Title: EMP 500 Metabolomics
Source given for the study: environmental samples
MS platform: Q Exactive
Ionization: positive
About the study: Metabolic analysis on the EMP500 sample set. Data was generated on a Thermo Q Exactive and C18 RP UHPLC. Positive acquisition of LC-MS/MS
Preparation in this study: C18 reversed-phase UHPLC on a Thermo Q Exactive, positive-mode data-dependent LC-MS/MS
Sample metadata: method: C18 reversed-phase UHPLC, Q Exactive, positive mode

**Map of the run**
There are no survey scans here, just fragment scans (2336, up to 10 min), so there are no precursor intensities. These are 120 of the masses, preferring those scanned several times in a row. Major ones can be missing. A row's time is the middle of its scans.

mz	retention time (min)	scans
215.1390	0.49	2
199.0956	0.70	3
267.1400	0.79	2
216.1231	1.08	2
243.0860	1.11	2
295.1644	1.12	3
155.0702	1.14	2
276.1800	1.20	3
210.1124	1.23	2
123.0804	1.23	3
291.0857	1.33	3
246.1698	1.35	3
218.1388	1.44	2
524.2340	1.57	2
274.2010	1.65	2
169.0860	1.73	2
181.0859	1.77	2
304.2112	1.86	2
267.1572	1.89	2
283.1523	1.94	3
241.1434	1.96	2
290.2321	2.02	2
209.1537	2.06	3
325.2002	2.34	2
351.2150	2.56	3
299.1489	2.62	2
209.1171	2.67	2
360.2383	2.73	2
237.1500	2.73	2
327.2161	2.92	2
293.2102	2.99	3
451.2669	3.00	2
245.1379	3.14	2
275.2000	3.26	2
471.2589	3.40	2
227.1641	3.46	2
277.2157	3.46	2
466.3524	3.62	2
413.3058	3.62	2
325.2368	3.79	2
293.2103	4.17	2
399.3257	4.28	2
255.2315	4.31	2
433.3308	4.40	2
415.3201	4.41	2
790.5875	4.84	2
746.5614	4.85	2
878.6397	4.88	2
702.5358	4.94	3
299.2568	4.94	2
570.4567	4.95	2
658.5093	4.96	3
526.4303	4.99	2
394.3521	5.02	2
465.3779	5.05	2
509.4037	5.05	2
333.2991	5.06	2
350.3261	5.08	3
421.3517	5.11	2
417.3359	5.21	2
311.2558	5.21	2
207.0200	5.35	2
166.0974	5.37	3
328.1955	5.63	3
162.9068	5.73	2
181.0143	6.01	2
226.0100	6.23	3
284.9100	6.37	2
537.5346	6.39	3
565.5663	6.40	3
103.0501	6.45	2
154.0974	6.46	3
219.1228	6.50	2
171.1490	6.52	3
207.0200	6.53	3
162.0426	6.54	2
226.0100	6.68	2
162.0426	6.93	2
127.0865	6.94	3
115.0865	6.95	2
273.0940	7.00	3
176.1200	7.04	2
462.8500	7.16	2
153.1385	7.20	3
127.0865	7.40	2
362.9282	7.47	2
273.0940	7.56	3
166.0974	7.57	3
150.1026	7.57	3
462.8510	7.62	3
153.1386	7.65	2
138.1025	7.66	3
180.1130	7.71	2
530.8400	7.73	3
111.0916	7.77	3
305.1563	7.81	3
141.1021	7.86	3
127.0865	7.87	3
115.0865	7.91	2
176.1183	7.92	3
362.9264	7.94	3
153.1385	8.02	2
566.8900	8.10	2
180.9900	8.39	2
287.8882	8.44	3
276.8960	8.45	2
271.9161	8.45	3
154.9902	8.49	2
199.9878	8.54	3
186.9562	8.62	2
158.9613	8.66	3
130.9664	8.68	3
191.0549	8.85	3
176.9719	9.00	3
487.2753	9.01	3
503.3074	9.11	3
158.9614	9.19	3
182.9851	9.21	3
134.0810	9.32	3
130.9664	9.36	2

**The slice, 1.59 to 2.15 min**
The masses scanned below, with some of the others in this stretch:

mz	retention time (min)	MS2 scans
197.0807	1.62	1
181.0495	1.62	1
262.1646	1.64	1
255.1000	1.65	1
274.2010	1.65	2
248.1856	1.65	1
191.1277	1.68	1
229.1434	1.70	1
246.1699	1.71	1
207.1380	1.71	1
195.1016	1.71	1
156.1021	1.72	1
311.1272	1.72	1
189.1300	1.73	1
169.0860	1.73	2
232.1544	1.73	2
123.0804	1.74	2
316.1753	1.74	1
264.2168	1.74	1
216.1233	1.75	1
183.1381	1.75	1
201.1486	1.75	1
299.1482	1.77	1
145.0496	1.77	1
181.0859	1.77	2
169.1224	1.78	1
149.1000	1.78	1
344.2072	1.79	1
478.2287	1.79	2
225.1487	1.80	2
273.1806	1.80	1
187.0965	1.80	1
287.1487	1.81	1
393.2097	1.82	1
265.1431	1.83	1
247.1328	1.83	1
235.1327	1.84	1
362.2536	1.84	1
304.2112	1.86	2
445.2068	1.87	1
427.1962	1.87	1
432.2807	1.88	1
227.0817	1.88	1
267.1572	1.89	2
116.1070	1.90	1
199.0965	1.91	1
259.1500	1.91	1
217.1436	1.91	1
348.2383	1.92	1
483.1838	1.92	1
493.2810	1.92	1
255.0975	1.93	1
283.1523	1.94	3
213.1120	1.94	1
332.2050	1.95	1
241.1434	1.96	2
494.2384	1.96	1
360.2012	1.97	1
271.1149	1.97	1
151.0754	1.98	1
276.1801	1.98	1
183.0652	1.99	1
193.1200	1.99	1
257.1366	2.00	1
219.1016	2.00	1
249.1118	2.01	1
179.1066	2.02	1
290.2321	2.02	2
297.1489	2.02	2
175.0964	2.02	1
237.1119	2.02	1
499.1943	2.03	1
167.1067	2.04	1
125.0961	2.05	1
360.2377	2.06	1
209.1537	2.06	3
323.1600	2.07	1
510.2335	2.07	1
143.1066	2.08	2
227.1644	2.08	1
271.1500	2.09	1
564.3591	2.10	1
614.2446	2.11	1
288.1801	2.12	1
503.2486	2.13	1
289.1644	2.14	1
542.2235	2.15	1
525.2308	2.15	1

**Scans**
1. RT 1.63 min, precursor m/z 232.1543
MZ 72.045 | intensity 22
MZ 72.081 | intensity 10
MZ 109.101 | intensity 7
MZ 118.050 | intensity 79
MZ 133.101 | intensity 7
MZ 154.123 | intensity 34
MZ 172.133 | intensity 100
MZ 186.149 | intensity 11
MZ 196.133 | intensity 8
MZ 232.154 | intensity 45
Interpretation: Ion formula C11H22NO4+; adduct and structure open.
Fragment ions:
- 72.045: C3H6NO+
- 72.081: C4H10N+
- 109.101: C8H13+
- 118.050: C4H8NO3+
- 133.101: C10H13+
- 154.123: C9H16NO+ loss of C2H6O3
- 172.133: C9H18NO2+ loss of C2H4O2
- 186.149: C10H20NO2+ loss of CH2O2
- 196.133: C11H18NO2+ loss of 2 H2O
- 232.154: C11H22NO4+ precursor

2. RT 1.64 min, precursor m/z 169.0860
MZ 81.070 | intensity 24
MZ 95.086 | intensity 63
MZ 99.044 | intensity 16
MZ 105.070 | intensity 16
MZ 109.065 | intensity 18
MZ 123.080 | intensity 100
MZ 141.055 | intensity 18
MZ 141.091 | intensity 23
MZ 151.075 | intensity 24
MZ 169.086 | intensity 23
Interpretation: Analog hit: Terrein | CCCC1CC(=O)C(=O)C1=O | [M+H]+ | delta +14.0157 | +CH2. Ion C9H13O3+, neutral C9H12O3. The link is tentative.
Fragment ions:
- 81.070: C6H9+ loss of C3H4O3
- 95.086: C7H11+ loss of C2H2O3
- 99.044: C5H7O2+ loss of C4H6O
- 105.070: C8H9+ loss of CH2O2 + H2O
- 109.065: C7H9O+ loss of C2H4O2
- 123.080: C8H11O+ loss of CH2O2
- 141.091: C8H13O2+ loss of CO
- 151.075: C9H11O2+ loss of H2O
- 169.086: C9H13O3+ precursor

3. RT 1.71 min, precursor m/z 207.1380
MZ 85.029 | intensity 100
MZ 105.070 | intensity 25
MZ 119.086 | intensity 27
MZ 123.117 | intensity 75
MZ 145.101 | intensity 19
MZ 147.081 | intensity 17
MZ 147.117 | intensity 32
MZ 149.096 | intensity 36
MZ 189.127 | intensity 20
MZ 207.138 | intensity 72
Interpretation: C13H19O2+; most likely C13H18O2 as [M+H]+. No structure assigned.
Fragment ions:
- 85.029: C4H5O2+
- 105.070: C8H9+
- 119.086: C9H11+ loss of C4H8O2
- 123.117: C9H15+ loss of C4H4O2
- 145.101: C11H13+ loss of C2H6O2
- 147.081: C10H11O+ loss of C3H8O
- 147.117: C11H15+ loss of C2H4O2
- 149.096: C10H13O+ loss of C3H6O
- 189.127: C13H17O+ loss of H2O
- 207.138: C13H19O2+ precursor

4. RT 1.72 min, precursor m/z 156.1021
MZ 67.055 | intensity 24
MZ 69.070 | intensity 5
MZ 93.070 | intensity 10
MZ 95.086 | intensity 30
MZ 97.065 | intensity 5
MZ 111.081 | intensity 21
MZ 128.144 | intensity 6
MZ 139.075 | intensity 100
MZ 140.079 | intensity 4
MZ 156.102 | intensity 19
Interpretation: Ion formula C8H14NO2+; adduct and structure open.
Fragment ions:
- 67.055: C5H7+ loss of C3H7NO2
- 69.070: C5H9+ loss of C3H5NO2
- 93.070: C7H9+ loss of CH5NO2
- 95.086: C7H11+ loss of CH3NO2
- 97.065: C6H9O+ loss of C2H5NO
- 111.081: C7H11O+ loss of CH3NO
- 139.075: C8H11O2+ loss of NH3
- 156.102: C8H14NO2+ precursor

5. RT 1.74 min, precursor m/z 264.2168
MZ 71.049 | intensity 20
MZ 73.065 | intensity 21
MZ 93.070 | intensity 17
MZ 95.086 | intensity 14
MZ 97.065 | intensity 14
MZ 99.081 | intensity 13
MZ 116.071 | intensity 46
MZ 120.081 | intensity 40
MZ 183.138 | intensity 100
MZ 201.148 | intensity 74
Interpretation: Best ion formula, uncertain: C13H30NO4+.
Fragment ions:
- 71.049: C4H7O+
- 73.065: C4H9O+
- 93.070: C7H9+
- 95.086: C7H11+
- 97.065: C6H9O+
- 99.081: C6H11O+
- 183.138: C11H19O2+
- 201.148: C11H21O3+

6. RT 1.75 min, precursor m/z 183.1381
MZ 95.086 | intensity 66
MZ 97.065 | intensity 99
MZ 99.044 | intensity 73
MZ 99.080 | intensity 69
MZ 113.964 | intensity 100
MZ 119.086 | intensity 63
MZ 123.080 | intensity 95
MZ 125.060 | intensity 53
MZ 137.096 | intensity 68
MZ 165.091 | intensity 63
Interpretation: C11H19O2+; most likely C11H18O2 as [M+H]+. No structure assigned.
Fragment ions:
- 95.086: C7H11+ loss of C4H8O2
- 97.065: C6H9O+ loss of C5H10O
- 99.044: C5H7O2+ loss of C6H12
- 99.080: C6H11O+ loss of C5H8O
- 119.086: C9H11+
- 123.080: C8H11O+ loss of C3H8O
- 125.060: C7H9O2+ loss of C4H10
- 137.096: C9H13O+ loss of C2H6O

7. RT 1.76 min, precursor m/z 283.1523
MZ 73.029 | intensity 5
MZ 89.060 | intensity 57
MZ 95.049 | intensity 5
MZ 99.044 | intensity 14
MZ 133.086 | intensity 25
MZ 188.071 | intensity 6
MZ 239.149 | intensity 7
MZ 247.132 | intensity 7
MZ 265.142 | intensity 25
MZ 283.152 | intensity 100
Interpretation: Best ion formula, uncertain: C13H24NaO5+. A better scan would help confirm this.
Fragment ions:
- 73.029: C3H5O2+
- 89.060: C4H9O2+
- 95.049: C6H7O+
- 99.044: C5H7O2+
- 133.086: C6H13O3+
- 265.142: C13H22NaO4+ loss of H2O
- 283.152: C13H24NaO5+ precursor

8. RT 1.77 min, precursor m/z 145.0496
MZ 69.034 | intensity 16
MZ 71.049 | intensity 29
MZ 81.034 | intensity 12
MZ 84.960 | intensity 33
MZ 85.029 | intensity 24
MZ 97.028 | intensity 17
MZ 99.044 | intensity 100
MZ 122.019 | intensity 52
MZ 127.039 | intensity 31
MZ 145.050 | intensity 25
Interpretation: Best ion formula, uncertain: C6H9O4+.
Fragment ions:
- 69.034: C4H5O+ loss of C2H4O3
- 71.049: C4H7O+ loss of C2H2O3
- 81.034: C5H5O+ loss of CH2O2 + H2O
- 85.029: C4H5O2+ loss of C2H4O2
- 97.028: C5H5O2+ loss of CH4O2
- 99.044: C5H7O2+ loss of CH2O2
- 127.039: C6H7O3+ loss of H2O
- 145.050: C6H9O4+ precursor

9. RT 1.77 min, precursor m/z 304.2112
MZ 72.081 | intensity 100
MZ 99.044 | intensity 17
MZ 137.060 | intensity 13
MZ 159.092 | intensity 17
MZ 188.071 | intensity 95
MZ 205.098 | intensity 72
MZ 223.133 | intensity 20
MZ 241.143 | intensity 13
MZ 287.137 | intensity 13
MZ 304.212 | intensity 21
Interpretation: Best ion formula, uncertain: C15H30NO5+. Another ion of the same compound would help confirm this.

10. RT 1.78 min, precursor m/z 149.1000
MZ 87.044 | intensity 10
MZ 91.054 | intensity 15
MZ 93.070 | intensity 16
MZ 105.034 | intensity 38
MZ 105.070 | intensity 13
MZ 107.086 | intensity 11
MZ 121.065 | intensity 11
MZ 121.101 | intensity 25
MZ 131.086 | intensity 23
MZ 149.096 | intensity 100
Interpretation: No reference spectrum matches. No formula scored well.

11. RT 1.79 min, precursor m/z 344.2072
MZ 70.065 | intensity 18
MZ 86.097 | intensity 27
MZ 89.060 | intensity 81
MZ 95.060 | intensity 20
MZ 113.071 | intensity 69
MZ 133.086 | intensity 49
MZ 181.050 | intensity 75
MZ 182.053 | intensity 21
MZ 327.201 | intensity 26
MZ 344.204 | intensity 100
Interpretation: Best ion formula, uncertain: C17H30NO6+.
Fragment ions:
- 70.065: C4H8N+
- 86.097: C5H12N+
- 89.060: C4H9O2+
- 133.086: C6H13O3+
- 181.050: C9H9O4+
- 344.204: C17H30NO6+ precursor

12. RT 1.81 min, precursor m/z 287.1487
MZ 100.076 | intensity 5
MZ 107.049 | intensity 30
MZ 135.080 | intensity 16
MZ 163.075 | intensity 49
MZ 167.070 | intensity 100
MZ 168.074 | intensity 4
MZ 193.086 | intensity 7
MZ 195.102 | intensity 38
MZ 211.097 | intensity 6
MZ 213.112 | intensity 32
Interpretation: C14H23O6+; most likely C14H22O6 as [M+H]+. No structure assigned.
Fragment ions:
- 107.049: C7H7O+
- 135.080: C9H11O+
- 167.070: C9H11O3+
- 193.086: C11H13O3+
- 195.102: C11H15O3+ loss of C3H8O3
- 211.097: C11H15O4+ loss of C3H8O2
- 213.112: C11H17O4+ loss of C3H6O2
Ranked candidates for C14H22O6 [M+H]+:
- COc1cc(CCCO)cc(OC)c1OC(CO)CO: 0.14
- none of these: 0.86

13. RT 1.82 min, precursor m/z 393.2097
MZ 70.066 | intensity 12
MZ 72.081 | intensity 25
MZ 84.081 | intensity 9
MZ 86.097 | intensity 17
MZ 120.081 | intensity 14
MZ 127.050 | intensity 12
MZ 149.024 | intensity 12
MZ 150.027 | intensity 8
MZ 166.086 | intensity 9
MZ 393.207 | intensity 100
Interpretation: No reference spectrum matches. No formula scored well. By mass alone: 120.081 C8H10N+, 86.097 C5H12N+, 84.081 C5H10N+, 72.081 C4H10N+, 70.066 C4H8N+. Possible markers: 120.081 (phenylalanine immonium), 86.097 (leucine or isoleucine immonium), 84.081 (lysine or pipecolate immonium).

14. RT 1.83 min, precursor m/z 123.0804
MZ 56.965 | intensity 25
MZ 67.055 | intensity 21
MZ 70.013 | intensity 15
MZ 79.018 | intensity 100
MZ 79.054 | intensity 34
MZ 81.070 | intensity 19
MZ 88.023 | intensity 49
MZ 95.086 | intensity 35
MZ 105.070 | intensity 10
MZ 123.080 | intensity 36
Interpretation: C8H11O+; most likely C8H10O as [M+H]+. No structure assigned.
Fragment ions:
- 67.055: C5H7+ loss of C3H4O
- 79.018: C5H3O+ loss of C3H8
- 79.054: C6H7+ loss of C2H4O
- 81.070: C6H9+ loss of C2H2O
- 95.086: C7H11+ loss of CO
- 105.070: C8H9+ loss of H2O
- 123.080: C8H11O+ precursor

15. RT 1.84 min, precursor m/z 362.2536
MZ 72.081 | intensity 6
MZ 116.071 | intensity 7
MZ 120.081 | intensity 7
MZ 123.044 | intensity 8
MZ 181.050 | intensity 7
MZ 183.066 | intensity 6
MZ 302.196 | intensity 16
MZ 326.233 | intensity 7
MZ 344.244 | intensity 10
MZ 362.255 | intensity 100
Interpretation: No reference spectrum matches. No formula scored well. Precursor loses H2O to 344.244, 2 H2O to 326.233. By mass alone: 120.081 C8H10N+, 116.071 C5H10NO2+, 72.081 C4H10N+. Possible markers: 120.081 (phenylalanine immonium).

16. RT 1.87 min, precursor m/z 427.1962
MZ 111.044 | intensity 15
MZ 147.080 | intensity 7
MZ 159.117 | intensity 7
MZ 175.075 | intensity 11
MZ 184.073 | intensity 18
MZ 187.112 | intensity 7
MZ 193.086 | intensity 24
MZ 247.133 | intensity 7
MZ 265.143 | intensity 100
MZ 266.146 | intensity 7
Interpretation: Probably not a sample metabolite as such: calcium adduct ion, CaC18H33N3O6+.

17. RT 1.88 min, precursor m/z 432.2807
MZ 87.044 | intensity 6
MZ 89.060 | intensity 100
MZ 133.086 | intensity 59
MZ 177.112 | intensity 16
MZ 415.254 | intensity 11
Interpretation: [M+NH4]+ of C18H38O10, probably Nonaethylene glycol, OCCOCCOCCOCCOCCOCCOCCOCCOCCO. Likely class: Organooxygen compounds.
Fragment ions:
- 87.044: C4H7O2+
- 89.060: C4H9O2+ (*CCOCCO)
- 133.086: C6H13O3+ (*CCOCCOCCO)
- 177.112: C8H17O4+ (*CCOCCOCCOCCO)
- 415.254: C18H39O10+ loss of NH3
Ranked candidates for C18H38O10 [M+NH4]+:
- Nonaethylene glycol, OCCOCCOCCOCCOCCOCCOCCOCCOCCO: 0.88
- none of these: 0.12

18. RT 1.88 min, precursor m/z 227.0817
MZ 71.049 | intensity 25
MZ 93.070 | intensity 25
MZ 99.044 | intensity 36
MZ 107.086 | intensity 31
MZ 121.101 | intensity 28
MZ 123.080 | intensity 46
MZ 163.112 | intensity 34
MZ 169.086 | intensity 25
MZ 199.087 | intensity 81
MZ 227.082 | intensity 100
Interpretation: Best ion formula, uncertain: C13H11N2O2+. A better scan would help confirm this.

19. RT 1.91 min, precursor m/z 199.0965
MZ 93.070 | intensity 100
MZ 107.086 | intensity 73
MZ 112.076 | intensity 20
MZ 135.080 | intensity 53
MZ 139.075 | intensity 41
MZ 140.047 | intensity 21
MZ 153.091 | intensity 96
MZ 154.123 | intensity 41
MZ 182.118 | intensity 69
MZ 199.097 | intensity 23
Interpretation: C10H15O4+; most likely C10H14O4 as [M+H]+. No structure assigned.
Fragment ions:
- 93.070: C7H9+
- 107.086: C8H11+ loss of C2H4O4
- 135.080: C9H11O+ loss of CH2O2 + H2O
- 139.075: C8H11O2+ loss of C2H4O2
- 140.047: C7H8O3+•
- 153.091: C9H13O2+ loss of CH2O2
- 199.097: C10H15O4+ precursor

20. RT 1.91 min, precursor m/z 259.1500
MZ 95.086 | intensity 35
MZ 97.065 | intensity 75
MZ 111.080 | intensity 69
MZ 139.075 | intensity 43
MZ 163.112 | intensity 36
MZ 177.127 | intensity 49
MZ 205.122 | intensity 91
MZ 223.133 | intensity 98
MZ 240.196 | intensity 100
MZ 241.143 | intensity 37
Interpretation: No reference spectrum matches. No formula scored well. By mass alone: 95.086 C7H11+.

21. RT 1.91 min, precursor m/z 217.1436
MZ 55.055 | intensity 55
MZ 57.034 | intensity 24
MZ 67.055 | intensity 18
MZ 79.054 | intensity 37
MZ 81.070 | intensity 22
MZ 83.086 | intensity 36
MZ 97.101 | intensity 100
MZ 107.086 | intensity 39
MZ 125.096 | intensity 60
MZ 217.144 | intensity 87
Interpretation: Tentatively the lipid MG 8:0;O (C11H22O5, [M+H-H2O]+).
Fragment ions:
- 55.055: C4H7+
- 57.034: C3H5O+
- 67.055: C5H7+
- 79.054: C6H7+
- 81.070: C6H9+
- 83.086: C6H11+
- 97.101: C7H13+
- 107.086: C8H11+
- 125.096: C8H13O+ loss of C3H8O3
- 217.144: C11H21O4+ precursor

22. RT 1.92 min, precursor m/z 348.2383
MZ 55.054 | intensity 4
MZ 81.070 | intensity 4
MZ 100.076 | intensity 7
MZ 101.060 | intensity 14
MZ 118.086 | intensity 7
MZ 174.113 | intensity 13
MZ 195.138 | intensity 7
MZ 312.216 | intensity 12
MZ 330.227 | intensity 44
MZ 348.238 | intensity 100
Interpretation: C17H34NO6+; most likely C17H33NO6 as [M+H]+. No structure assigned.
Fragment ions:
- 55.054: C4H7+
- 81.070: C6H9+
- 100.076: C5H10NO+
- 101.060: C5H9O2+
- 118.086: C5H12NO2+
- 174.113: C8H16NO3+
- 312.216: C17H30NO4+ loss of 2 H2O
- 330.227: C17H32NO5+ loss of H2O
- 348.238: C17H34NO6+ precursor

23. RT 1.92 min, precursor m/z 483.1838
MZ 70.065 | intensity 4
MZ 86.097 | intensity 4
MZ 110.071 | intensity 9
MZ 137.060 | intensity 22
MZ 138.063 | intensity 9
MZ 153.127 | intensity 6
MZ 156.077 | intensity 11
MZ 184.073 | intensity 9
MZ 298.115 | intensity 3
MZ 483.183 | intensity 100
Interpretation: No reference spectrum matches. No formula scored well. By mass alone: 86.097 C5H12N+, 70.065 C4H8N+. Possible markers: 70.065 (proline immonium).

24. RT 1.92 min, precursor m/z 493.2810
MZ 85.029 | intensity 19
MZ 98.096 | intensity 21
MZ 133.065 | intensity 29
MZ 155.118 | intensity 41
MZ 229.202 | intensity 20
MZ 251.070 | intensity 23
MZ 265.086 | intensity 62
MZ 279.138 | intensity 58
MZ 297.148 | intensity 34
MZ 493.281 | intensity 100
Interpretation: Tentatively O=C1C2c3cc(ccc3OC2c2ccc(O)cc2)C2CC(O)=NCCCN1CCCCNCCCN2 or a related isomer (C28H36N4O4, [M+H]+). A better scan would help confirm this.
Fragment ions:
- 85.029: C4H5O2+
- 98.096: C6H12N+
- 133.065: C9H9O+
- 155.118: C8H15N2O+
- 229.202: C11H25N4O+
- 251.070: C16H11O3+
- 265.086: C17H13O3+
- 279.138: C19H19O2+
- 297.148: C19H21O3+
- 493.281: C28H37N4O4+ precursor
Ranked candidates for C28H36N4O4 [M+H]+:
- O=C1C2c3cc(ccc3OC2c2ccc(O)cc2)C2CC(O)=NCCCN1CCCCNCCCN2: 0.31
- O=C1CC2NCCCNCCCCN(CCCN1)C(=O)C=Cc1ccc(O)c(c1)Oc1ccc2cc1: 0.11
- O=C1CC2NCCCNCCCCN(CCCN1)C(=O)C1c3c(cccc32)OC1c1ccc(O)cc1: 0.10
- O=C1CC2NCCCCNCCCN(CCCN1)C(=O)C1c3cc2ccc3OC1c1ccc(O)cc1: 0.05
- none of these: 0.43

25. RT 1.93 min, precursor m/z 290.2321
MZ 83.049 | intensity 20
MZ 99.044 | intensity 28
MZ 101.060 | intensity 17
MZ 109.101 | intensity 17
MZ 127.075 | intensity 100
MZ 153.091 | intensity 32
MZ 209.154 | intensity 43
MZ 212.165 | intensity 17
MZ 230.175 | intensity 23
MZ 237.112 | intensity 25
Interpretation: Best ion formula, uncertain: C15H32NO4+.
Fragment ions:
- 83.049: C5H7O+
- 99.044: C5H7O2+
- 101.060: C5H9O2+
- 109.101: C8H13+
- 127.075: C7H11O2+
- 153.091: C9H13O2+
- 209.154: C13H21O2+
- 212.165: C12H22NO2+
- 230.175: C12H24NO3+ loss of C3H8O

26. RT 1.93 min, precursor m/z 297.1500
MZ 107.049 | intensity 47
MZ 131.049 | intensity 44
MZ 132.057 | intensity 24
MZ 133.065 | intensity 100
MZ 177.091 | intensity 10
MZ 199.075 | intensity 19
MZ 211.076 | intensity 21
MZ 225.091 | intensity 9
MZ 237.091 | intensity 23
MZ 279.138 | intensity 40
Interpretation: C19H21O3+; most likely C19H20O3 as [M+H]+. No structure assigned.
Fragment ions:
- 107.049: C7H7O+
- 131.049: C9H7O+
- 132.057: C9H8O+•
- 133.065: C9H9O+
- 177.091: C11H13O2+
- 199.075: C13H11O2+ loss of C6H10O
- 211.076: C14H11O2+ loss of C5H10O
- 225.091: C15H13O2+ loss of C4H8O
- 237.091: C16H13O2+ loss of C3H8O
- 279.138: C19H19O2+ loss of H2O

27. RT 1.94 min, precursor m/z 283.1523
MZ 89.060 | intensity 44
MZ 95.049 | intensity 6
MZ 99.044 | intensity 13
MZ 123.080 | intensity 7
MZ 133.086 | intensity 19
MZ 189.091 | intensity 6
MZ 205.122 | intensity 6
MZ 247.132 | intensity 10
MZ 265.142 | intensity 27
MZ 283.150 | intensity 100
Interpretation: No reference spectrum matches. No formula scored well. Precursor loses H2O to 265.142, 2 H2O to 247.132. By mass alone: 89.060 C4H9O2+. Possible markers: 89.060 (polyethylene glycol unit).

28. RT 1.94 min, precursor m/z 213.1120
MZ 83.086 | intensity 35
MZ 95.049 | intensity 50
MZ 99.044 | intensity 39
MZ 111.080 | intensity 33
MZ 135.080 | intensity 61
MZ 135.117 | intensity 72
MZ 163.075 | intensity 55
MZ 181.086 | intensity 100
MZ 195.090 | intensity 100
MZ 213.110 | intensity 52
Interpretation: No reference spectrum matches. No formula scored well. Precursor loses CH4O to 181.086. By mass alone: 135.117 C10H15+, 83.086 C6H11+.

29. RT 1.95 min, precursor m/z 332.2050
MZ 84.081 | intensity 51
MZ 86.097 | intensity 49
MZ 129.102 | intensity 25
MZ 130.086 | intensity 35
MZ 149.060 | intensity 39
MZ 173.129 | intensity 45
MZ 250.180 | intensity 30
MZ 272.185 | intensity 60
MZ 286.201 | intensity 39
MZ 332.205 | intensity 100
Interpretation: Best ion formula, uncertain: C16H30NO6+. A better scan would help confirm this.
Fragment ions:
- 84.081: C5H10N+
- 86.097: C5H12N+
- 130.086: C6H12NO2+
- 149.060: C9H9O2+
- 250.180: C15H24NO2+
- 272.185: C14H26NO4+ loss of C2H4O2
- 286.201: C15H28NO4+ loss of CH2O2
- 332.205: C16H30NO6+ precursor

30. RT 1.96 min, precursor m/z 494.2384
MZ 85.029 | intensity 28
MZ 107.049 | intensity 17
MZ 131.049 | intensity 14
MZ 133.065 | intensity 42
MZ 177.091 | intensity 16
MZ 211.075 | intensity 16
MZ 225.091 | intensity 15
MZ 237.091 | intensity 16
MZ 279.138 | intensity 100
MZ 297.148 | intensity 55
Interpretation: C25H36NO9+; most likely C25H32O9 as [M+NH4]+. No structure assigned.
Fragment ions:
- 85.029: C4H5O2+
- 107.049: C7H7O+
- 131.049: C9H7O+
- 133.065: C9H9O+
- 177.091: C11H13O2+
- 211.075: C14H11O2+
- 225.091: C15H13O2+
- 237.091: C16H13O2+
- 297.148: C19H21O3+

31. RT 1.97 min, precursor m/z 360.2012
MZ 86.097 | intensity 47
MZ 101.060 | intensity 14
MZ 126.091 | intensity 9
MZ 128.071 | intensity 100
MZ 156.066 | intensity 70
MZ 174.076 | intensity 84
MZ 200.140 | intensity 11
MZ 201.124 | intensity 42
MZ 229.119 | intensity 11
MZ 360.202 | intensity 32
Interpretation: C17H30NO7+; most likely C17H29NO7 as [M+H]+. No structure assigned. Likely class: Carboxylic acids and derivatives.
Fragment ions:
- 86.097: C5H12N+
- 101.060: C5H9O2+
- 126.091: C7H12NO+
- 128.071: C6H10NO2+
- 156.066: C7H10NO3+
- 174.076: C7H12NO4+
- 360.202: C17H30NO7+ precursor

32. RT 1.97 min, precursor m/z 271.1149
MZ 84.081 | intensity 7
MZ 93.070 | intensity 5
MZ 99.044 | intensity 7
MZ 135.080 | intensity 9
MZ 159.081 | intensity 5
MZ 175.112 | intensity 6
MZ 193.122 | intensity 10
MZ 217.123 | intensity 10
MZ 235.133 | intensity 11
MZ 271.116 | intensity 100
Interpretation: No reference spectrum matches. No formula scored well. By mass alone: 93.070 C7H9+, 84.081 C5H10N+. Possible markers: 84.081 (lysine or pipecolate immonium).

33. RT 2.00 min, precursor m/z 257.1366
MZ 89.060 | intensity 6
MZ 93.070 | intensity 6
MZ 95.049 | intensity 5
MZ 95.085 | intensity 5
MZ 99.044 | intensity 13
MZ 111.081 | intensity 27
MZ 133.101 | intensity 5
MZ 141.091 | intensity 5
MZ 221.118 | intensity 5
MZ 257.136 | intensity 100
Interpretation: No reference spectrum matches. Candidate ion formulas, none certain: C13H21O5+ 0.77. Top candidate: [M+H]+ of C13H20O5. Under C13H21O5+: assigned product ions: 221.118 C13H17O3+, 141.091 C8H13O2+, 133.101 C10H13+, 111.081 C7H11O+, 99.044 C5H7O2+, 95.085 C7H11+, 95.049 C6H7O+, 93.070 C7H9+, 89.060 C4H9O2+.

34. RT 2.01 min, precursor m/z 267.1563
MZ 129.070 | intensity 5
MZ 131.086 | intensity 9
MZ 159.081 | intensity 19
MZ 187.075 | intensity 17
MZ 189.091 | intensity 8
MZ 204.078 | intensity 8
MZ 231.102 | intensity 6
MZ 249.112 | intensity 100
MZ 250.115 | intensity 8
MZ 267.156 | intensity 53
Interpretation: Ion formula C13H24NaO4+; adduct and structure open. Another ion of the same compound would help confirm this. Much of the strong signal is not assigned to this ion.

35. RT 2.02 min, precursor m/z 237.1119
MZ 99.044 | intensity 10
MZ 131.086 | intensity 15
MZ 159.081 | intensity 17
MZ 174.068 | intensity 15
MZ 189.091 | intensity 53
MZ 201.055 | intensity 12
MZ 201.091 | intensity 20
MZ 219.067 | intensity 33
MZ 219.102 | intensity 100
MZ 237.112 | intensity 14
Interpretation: C13H17O4+; most likely C13H16O4 as [M+H]+. No structure assigned.
Fragment ions:
- 99.044: C5H7O2+
- 131.086: C10H11+
- 159.081: C11H11O+ loss of C2H6O3
- 174.068: C11H10O2+•
- 189.091: C12H13O2+ loss of CH4O2
- 201.091: C13H13O2+ loss of 2 H2O
- 219.102: C13H15O3+ loss of H2O
- 237.112: C13H17O4+ precursor

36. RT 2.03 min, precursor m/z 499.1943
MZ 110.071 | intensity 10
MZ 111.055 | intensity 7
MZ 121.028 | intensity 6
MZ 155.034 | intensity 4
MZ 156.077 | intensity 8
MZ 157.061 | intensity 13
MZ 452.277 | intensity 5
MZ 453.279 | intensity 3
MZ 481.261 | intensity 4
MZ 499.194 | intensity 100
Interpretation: Appears at about the same time as scan 30, and together they fit one molecule, C25H32O9, as [M+NH4]+ there and [M+Na]+ here. From this scan alone: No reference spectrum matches. No formula scored well. By mass alone: 111.055 C5H7N2O+.

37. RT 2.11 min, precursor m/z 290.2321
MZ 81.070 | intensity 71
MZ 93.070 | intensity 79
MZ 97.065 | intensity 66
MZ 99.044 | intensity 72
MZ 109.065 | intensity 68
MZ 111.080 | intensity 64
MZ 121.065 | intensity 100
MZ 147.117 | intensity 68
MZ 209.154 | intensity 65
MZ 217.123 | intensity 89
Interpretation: C15H32NO4+; most likely C15H28O4 as [M+NH4]+. No structure assigned. A better scan would help confirm this.
Fragment ions:
- 81.070: C6H9+
- 93.070: C7H9+
- 97.065: C6H9O+
- 99.044: C5H7O2+
- 109.065: C7H9O+
- 111.080: C7H11O+
- 121.065: C8H9O+
- 147.117: C11H15+
- 209.154: C13H21O2+

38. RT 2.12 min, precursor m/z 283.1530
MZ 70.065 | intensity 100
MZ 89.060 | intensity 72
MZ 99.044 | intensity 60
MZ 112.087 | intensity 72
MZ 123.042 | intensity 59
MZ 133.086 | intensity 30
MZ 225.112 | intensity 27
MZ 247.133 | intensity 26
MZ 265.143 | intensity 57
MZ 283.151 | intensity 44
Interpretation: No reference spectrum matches. No formula scored well. Precursor loses H2O to 265.143, 2 H2O to 247.133. By mass alone: 89.060 C4H9O2+, 70.065 C4H8N+. Possible markers: 89.060 (polyethylene glycol unit), 70.065 (proline immonium).

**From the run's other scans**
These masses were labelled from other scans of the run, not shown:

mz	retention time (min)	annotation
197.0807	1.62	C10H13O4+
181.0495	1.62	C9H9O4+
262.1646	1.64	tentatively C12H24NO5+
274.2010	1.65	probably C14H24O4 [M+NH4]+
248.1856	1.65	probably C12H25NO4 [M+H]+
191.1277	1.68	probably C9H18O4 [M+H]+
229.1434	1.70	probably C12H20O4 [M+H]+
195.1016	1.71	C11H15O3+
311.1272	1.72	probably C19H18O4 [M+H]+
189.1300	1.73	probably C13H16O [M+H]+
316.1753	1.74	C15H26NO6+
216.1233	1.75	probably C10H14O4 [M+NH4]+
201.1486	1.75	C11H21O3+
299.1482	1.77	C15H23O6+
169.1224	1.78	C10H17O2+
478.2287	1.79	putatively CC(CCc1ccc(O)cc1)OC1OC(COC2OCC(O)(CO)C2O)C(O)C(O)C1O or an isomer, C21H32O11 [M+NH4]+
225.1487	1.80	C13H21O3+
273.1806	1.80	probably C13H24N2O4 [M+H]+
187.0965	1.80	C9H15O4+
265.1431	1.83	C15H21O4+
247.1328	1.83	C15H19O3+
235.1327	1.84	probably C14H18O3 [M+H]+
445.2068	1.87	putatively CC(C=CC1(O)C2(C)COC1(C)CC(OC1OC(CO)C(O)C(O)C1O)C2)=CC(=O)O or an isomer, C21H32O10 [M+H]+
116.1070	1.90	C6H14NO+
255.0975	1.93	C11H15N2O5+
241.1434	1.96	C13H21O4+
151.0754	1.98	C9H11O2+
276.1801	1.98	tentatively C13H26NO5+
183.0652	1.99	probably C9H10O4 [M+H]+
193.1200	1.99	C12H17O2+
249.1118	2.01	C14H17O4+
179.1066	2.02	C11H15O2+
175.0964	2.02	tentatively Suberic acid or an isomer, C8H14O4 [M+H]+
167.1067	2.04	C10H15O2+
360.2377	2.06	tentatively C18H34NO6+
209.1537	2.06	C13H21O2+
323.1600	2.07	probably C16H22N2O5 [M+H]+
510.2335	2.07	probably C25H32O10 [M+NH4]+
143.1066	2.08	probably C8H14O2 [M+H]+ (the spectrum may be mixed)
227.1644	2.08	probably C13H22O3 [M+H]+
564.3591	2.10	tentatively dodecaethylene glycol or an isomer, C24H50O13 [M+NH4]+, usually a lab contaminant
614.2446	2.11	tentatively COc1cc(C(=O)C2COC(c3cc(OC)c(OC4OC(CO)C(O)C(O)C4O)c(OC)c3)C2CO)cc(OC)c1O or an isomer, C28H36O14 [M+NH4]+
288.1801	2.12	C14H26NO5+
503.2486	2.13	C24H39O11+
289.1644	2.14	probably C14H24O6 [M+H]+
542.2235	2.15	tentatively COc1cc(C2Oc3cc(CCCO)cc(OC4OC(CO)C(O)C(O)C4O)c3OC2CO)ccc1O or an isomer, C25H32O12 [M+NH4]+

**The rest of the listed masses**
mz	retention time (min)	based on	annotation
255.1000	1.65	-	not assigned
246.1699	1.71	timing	probably [M+NH4]+ of the molecule that gives 229.1434 (C12H20O4)
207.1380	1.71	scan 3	probably C13H18O2 [M+H]+
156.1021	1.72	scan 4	C8H14NO2+
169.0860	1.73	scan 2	probably C9H12O3 [M+H]+
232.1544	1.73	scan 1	C11H22NO4+
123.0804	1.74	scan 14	probably C8H10O [M+H]+
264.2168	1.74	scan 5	tentatively C13H30NO4+
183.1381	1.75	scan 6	probably C11H18O2 [M+H]+
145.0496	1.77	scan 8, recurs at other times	tentatively C6H9O4+ (perhaps background, or a peak's tail)
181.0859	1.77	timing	probably [M+H-H2O]+ of the molecule that gives 216.1233 (C10H14O4)
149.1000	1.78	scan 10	not assigned
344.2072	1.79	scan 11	tentatively C17H30NO6+
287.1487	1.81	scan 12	probably C14H22O6 [M+H]+
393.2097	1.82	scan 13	not assigned
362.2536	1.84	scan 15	not assigned
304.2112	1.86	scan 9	tentatively C15H30NO5+
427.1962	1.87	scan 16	probably a calcium adduct ion
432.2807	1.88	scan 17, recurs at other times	likely Nonaethylene glycol, C18H38O10 [M+NH4]+, usually a lab contaminant (perhaps background, or a peak's tail)
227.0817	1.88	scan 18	tentatively C13H11N2O2+
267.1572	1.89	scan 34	probably C13H24NaO4+ (the spectrum may be mixed)
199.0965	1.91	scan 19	probably C10H14O4 [M+H]+
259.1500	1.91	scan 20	not assigned
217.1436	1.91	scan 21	tentatively MG 8:0;O, C11H22O5 [M+H-H2O]+
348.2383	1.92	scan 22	probably C17H33NO6 [M+H]+
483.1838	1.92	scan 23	not assigned
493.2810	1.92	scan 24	tentatively O=C1C2c3cc(ccc3OC2c2ccc(O)cc2)C2CC(O)=NCCCN1CCCCNCCCN2 or an isomer, C28H36N4O4 [M+H]+
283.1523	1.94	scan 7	tentatively C13H24NaO5+
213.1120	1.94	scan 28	not assigned
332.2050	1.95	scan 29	tentatively C16H30NO6+
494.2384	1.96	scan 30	probably C25H32O9 [M+NH4]+
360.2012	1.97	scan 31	probably C17H29NO7 [M+H]+
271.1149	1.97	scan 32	not assigned
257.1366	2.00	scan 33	not assigned
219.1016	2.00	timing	probably [M+H-H2O]+ of the molecule that gives 237.1119 (C13H16O4)
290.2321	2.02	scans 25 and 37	probably C15H28O4 [M+NH4]+
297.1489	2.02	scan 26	probably C19H20O3 [M+H]+
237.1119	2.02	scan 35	probably C13H16O4 [M+H]+
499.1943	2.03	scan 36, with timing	probably [M+Na]+ of the molecule that gives 494.2384 (C25H32O9)
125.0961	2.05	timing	probably [M+H-H2O]+ of the molecule that gives 143.1066 (C8H14O2)
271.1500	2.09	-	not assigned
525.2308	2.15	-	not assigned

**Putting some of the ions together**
- At 1.70 min, 2 masses probably come from one molecule, C12H20O4: 229.1434 [M+H]+ and 246.1699 [M+NH4]+.
- At 1.75 min, 2 masses probably come from one molecule, C10H14O4: 216.1233 [M+NH4]+ and 181.0859 [M+H-H2O]+.
- At 1.96 min, 2 masses probably come from one molecule, C25H32O9: 494.2384 [M+NH4]+ and 499.1943 [M+Na]+.
- At 2.02 min, 2 masses probably come from one molecule, C13H16O4: 237.1119 [M+H]+ and 219.1016 [M+H-H2O]+.
- At 2.08 min, 2 masses probably come from one molecule, C8H14O2: 143.1066 [M+H]+ and 125.0961 [M+H-H2O]+.